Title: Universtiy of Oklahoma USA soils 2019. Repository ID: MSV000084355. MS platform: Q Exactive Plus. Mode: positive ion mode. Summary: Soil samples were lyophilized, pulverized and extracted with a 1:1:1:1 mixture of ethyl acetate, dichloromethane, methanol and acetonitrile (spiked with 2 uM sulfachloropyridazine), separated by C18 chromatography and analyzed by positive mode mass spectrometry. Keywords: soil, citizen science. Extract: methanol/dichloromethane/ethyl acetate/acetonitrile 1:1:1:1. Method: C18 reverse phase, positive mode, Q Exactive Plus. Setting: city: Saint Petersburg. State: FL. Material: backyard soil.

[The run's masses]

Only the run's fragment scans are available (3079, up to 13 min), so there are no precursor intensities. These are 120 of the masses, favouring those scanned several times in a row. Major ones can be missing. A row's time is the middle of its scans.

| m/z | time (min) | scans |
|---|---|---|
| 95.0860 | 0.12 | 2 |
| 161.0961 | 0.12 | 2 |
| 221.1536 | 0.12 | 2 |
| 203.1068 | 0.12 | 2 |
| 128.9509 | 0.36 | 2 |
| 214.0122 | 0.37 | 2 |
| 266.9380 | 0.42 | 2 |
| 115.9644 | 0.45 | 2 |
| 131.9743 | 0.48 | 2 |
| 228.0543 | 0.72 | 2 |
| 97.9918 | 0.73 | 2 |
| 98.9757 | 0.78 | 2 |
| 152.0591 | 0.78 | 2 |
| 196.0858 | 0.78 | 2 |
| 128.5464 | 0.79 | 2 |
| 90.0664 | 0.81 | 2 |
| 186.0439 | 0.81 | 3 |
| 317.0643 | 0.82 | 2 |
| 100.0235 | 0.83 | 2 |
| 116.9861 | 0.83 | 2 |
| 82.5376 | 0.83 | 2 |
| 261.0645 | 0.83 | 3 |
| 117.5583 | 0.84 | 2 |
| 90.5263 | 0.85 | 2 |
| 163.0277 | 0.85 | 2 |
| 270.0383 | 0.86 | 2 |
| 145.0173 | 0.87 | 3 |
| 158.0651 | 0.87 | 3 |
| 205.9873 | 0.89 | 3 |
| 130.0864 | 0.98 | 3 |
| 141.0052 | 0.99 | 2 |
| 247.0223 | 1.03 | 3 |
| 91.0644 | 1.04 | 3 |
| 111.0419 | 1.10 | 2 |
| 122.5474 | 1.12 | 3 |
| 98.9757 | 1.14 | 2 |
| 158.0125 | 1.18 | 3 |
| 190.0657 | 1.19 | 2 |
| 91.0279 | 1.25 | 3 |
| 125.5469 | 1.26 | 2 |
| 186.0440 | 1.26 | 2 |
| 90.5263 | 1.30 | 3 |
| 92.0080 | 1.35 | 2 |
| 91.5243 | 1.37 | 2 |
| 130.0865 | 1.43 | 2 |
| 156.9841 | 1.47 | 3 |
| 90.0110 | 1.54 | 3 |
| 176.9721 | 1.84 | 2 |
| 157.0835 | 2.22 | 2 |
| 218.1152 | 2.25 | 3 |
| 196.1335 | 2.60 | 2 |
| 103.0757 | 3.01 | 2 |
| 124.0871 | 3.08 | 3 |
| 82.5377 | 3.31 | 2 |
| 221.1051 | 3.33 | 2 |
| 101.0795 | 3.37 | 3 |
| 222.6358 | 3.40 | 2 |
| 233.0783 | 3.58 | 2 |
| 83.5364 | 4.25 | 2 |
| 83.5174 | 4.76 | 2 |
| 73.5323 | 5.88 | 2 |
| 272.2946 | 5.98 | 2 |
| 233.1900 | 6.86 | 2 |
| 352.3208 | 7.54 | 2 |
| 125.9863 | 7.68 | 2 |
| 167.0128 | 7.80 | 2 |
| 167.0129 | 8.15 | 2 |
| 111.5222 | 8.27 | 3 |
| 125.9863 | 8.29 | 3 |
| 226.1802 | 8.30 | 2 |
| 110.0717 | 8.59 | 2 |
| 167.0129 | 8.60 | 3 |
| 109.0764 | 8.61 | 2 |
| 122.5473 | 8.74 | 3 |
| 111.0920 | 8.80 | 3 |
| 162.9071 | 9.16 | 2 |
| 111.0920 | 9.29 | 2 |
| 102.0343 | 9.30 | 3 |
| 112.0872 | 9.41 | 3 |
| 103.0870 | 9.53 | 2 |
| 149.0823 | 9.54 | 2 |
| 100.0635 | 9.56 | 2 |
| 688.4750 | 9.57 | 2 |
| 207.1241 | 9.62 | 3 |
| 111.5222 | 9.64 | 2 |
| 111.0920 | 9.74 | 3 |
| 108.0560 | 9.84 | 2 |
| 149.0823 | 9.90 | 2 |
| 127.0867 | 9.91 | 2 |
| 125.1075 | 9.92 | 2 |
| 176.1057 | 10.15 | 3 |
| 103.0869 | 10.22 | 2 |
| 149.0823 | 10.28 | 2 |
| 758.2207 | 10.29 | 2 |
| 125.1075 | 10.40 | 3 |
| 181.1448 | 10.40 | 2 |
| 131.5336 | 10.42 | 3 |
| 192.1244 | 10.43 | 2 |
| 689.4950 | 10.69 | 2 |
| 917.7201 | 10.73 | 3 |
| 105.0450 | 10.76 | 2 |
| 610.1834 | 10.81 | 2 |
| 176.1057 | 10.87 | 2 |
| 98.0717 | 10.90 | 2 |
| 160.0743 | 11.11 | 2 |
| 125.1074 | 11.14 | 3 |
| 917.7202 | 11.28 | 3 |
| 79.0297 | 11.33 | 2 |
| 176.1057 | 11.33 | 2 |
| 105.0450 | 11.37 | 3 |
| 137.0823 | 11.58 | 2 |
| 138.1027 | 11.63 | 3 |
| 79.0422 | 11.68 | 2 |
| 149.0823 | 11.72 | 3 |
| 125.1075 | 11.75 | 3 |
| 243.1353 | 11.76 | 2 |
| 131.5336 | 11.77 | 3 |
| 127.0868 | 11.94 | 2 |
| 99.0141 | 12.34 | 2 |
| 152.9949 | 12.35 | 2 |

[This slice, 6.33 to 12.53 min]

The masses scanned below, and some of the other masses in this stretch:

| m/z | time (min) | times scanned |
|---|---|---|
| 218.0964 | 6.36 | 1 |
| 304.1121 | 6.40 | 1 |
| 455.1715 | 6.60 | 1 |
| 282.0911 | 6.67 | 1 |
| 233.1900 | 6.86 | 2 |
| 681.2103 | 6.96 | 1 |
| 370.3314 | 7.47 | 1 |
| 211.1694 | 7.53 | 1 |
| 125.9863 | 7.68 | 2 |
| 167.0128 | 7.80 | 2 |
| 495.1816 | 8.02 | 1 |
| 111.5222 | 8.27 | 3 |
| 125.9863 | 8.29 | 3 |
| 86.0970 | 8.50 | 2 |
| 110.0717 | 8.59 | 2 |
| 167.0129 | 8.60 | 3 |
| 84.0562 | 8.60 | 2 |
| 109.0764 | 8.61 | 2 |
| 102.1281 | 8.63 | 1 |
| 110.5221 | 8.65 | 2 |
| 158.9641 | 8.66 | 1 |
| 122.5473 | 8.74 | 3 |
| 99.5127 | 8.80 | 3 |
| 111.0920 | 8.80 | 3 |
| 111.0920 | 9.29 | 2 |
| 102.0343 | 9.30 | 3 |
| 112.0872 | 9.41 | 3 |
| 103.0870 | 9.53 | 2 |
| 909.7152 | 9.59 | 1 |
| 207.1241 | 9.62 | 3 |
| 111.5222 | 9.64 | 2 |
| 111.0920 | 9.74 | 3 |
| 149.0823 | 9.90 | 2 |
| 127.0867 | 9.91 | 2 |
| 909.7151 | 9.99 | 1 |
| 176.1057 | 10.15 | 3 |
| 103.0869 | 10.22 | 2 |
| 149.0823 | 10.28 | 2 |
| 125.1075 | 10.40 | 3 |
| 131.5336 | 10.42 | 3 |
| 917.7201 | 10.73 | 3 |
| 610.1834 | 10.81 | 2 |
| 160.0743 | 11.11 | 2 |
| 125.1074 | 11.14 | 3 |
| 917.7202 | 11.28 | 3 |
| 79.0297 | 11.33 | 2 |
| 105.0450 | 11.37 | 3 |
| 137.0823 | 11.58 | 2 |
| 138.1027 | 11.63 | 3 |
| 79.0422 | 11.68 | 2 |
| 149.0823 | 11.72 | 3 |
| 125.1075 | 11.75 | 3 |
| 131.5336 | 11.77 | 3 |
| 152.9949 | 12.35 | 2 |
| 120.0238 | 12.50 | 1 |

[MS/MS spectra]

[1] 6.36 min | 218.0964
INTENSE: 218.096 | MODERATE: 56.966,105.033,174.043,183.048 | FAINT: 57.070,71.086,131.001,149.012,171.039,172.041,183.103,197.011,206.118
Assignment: Low-mass fragments fit 71.086 C5H11+, 57.070 C4H9+. No confident formula. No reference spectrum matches.

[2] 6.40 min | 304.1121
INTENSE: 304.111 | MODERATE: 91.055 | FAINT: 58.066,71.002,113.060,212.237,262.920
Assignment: Ranked ion formulas (unconfirmed): C15H18N3O2S+, score 0.58. If right, neutral C15H17N3O2S, [M+H]+. If C15H18N3O2S+: peaks explained: 113.060 C6H9O2+, 91.055 C7H7+, 58.066 C3H8N+. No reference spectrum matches.

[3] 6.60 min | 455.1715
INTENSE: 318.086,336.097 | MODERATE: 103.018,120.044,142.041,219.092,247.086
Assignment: [M+H]+ of C26H22N4O4; best candidate, uncertain: CCOc1ccccc1NC(=O)c1cc2ccccc2c(N=Nc2ccc(C(N)=O)cc2)c1O.
Ranked candidates for C26H22N4O4 [M+H]+: CCOc1ccccc1NC(=O)c1cc2ccccc2c(N=Nc2ccc(C(N)=O)cc2)c1O: 0.67; none of these: 0.33
Fragment ions: 336.097: C18H14N3O4+; 247.086: C16H11N2O+; 219.092: C15H11N2+; 120.044: C7H6NO+

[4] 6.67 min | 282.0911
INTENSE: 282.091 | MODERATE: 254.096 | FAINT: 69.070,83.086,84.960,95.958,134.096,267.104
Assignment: Precursor loses CO to 254.096. Ranked ion formulas (unconfirmed): C12H16N3O3S+, score 0.56; C20H12NO+, score 0.44. If right, neutral C12H15N3O3S, [M+H]+. If C12H16N3O3S+: assigned ions: 254.096 C11H16N3O2S+, 134.096 C9H12N+, 83.086 C6H11+, 69.070 C5H9+. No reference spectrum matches.

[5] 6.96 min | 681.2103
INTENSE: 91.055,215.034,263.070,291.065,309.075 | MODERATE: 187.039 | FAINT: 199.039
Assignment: Tentative composition C42H33O9+.
Fragment ions: 309.075: C18H13O5+; 291.065: C18H11O4+; 263.070: C17H11O3+; 215.034: C12H7O4+; 199.039: C12H7O3+; 187.039: C11H7O3+; 91.055: C7H7+

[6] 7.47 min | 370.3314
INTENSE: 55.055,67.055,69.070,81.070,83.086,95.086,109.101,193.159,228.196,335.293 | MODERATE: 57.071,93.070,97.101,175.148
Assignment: Likely formula C22H43NO3 ([M+H]+, ion C22H44NO3+).
Fragment ions: 228.196: C13H26NO2+; 193.159: C13H21O+; 175.148: C13H19+; 109.101: C8H13+; 97.101: C7H13+; 95.086: C7H11+; 93.070: C7H9+; 83.086: C6H11+; 81.070: C6H9+; 69.070: C5H9+; 67.055: C5H7+; 57.071: C4H9+; 55.055: C4H7+

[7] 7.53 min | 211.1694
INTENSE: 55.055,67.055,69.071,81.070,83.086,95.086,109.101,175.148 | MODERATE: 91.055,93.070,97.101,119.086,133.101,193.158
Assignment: Likely the lipid FA 13:1;O (C13H24O3, [M+H-H2O]+).
Fragment ions: 193.158: C13H21O+ loss of H2O; 175.148: C13H19+ loss of 2 H2O; 133.101: C10H13+; 109.101: C8H13+; 97.101: C7H13+; 95.086: C7H11+; 93.070: C7H9+; 91.055: C7H7+; 83.086: C6H11+; 81.070: C6H9+; 69.071: C5H9+; 67.055: C5H7+; 55.055: C4H7+

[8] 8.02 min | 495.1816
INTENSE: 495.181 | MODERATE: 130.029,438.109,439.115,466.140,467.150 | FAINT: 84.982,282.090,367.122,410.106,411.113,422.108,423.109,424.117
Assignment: Tentative composition C32H23N4O2+.

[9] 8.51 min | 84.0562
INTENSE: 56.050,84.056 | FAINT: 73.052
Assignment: Tentative composition C3H6N3+. This scan alone may not settle the call.

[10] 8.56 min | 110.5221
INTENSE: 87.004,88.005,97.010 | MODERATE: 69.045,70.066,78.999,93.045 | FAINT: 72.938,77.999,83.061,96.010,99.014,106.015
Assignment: No confident formula. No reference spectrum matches.

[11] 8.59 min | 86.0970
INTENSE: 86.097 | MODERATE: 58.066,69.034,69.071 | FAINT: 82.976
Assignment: Likely formula C5H11N ([M+H]+, ion C5H12N+).
Ranked candidates for C5H11N [M+H]+: Piperidine, C1CCNCC1: 0.40; 3-methylbutan-1-imine, CC(C)CC=N: 0.10; 2-methylbutan-1-imine, CCC(C)C=N: 0.04; none of these: 0.46
Fragment ions: 86.097: C5H12N+ precursor; 69.071: C5H9+ loss of NH3; 58.066: C3H8N+ loss of C2H4

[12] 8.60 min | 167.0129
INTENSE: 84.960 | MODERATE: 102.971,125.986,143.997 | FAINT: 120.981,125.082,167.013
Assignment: Likely inorganic or metal-containing ion.

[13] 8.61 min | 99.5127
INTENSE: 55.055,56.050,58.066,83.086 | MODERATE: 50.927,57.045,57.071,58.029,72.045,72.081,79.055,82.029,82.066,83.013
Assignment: No confident formula. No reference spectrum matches.

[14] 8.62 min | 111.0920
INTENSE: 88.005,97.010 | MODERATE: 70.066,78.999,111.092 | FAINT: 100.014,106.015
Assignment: Composition C6H11N2+; not identified further. This scan alone may not settle the call. Some main peaks are unassigned, so the spectrum may be mixed.

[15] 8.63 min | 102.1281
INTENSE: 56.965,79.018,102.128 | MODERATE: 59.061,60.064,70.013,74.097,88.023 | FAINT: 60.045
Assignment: Composition C6H16N+; not identified further. This scan alone may not settle the call. Some main peaks are unassigned, so the spectrum may be mixed.

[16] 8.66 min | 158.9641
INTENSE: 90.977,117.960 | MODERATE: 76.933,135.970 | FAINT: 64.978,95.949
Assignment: Likely salt cluster ion.

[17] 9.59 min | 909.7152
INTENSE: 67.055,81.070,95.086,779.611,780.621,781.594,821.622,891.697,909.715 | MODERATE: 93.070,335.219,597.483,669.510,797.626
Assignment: Low-mass fragments fit 95.086 C7H11+, 93.070 C7H9+, 81.070 C6H9+, 67.055 C5H7+. No confident formula. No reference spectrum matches.

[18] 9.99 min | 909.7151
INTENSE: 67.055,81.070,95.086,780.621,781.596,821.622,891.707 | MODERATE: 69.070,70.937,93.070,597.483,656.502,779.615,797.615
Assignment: Precursor loses H2O to 891.707. Low-mass fragments fit 95.086 C7H11+, 93.070 C7H9+, 81.070 C6H9+, 69.070 C5H9+, 67.055 C5H7+. No confident formula. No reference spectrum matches.

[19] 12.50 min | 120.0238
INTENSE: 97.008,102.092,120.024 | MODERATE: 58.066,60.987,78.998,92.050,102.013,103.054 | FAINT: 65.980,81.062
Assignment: No confident formula. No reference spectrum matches.

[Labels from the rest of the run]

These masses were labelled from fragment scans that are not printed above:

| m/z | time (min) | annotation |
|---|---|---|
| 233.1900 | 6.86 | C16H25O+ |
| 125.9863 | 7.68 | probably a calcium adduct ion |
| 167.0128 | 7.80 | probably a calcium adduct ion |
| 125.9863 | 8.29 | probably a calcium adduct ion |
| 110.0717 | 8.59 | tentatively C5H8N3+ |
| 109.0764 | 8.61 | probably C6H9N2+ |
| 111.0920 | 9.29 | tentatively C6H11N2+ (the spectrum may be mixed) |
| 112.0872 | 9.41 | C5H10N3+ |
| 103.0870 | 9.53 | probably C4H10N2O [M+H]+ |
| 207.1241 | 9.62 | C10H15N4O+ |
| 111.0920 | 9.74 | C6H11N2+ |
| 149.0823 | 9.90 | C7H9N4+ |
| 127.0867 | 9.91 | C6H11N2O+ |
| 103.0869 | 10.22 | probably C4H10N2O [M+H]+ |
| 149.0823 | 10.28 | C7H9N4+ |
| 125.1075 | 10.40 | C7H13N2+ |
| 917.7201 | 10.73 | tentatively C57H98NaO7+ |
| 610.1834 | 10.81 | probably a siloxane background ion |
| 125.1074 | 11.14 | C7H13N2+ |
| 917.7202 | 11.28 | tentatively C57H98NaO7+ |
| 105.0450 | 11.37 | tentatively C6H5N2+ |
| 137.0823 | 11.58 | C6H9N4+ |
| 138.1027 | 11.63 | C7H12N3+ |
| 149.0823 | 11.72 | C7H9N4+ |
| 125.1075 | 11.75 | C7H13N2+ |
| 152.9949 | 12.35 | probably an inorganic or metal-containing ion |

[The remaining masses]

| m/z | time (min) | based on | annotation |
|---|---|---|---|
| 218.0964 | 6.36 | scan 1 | unlabelled |
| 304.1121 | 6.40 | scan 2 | unlabelled |
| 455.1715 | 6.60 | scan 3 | tentatively CCOc1ccccc1NC(=O)c1cc2ccccc2c(N=Nc2ccc(C(N)=O)cc2)c1O, C26H22N4O4 [M+H]+ |
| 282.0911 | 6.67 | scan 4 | unlabelled |
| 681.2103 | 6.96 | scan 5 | tentatively C42H33O9+ |
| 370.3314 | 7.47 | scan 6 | probably C22H43NO3 [M+H]+ |
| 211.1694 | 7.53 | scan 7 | likely FA 13:1;O, C13H24O3 [M+H-H2O]+ |
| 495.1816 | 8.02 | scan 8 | tentatively C32H23N4O2+ |
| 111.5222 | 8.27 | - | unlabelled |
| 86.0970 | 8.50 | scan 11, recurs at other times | probably C5H11N [M+H]+ (perhaps background, or a peak's tail) |
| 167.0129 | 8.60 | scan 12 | probably an inorganic or metal-containing ion |
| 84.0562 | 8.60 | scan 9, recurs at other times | tentatively C3H6N3+ (perhaps background, or a peak's tail) |
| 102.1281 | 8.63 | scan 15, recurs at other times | probably C6H16N+ (the spectrum may be mixed) (perhaps background, or a peak's tail) |
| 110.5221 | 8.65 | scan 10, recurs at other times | unlabelled (perhaps background, or a peak's tail) |
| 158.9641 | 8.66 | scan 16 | probably a salt cluster ion |
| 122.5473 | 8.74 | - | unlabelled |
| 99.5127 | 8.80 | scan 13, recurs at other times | unlabelled (perhaps background, or a peak's tail) |
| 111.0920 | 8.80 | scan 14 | probably C6H11N2+ (the spectrum may be mixed) |
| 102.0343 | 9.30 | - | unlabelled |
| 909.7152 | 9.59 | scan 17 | unlabelled |
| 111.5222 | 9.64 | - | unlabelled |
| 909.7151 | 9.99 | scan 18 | unlabelled |
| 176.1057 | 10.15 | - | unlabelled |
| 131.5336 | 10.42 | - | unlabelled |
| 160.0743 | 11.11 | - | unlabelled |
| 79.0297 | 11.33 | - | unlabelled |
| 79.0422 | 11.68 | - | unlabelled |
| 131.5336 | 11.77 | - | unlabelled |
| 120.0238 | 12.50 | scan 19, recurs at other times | unlabelled (perhaps background, or a peak's tail) |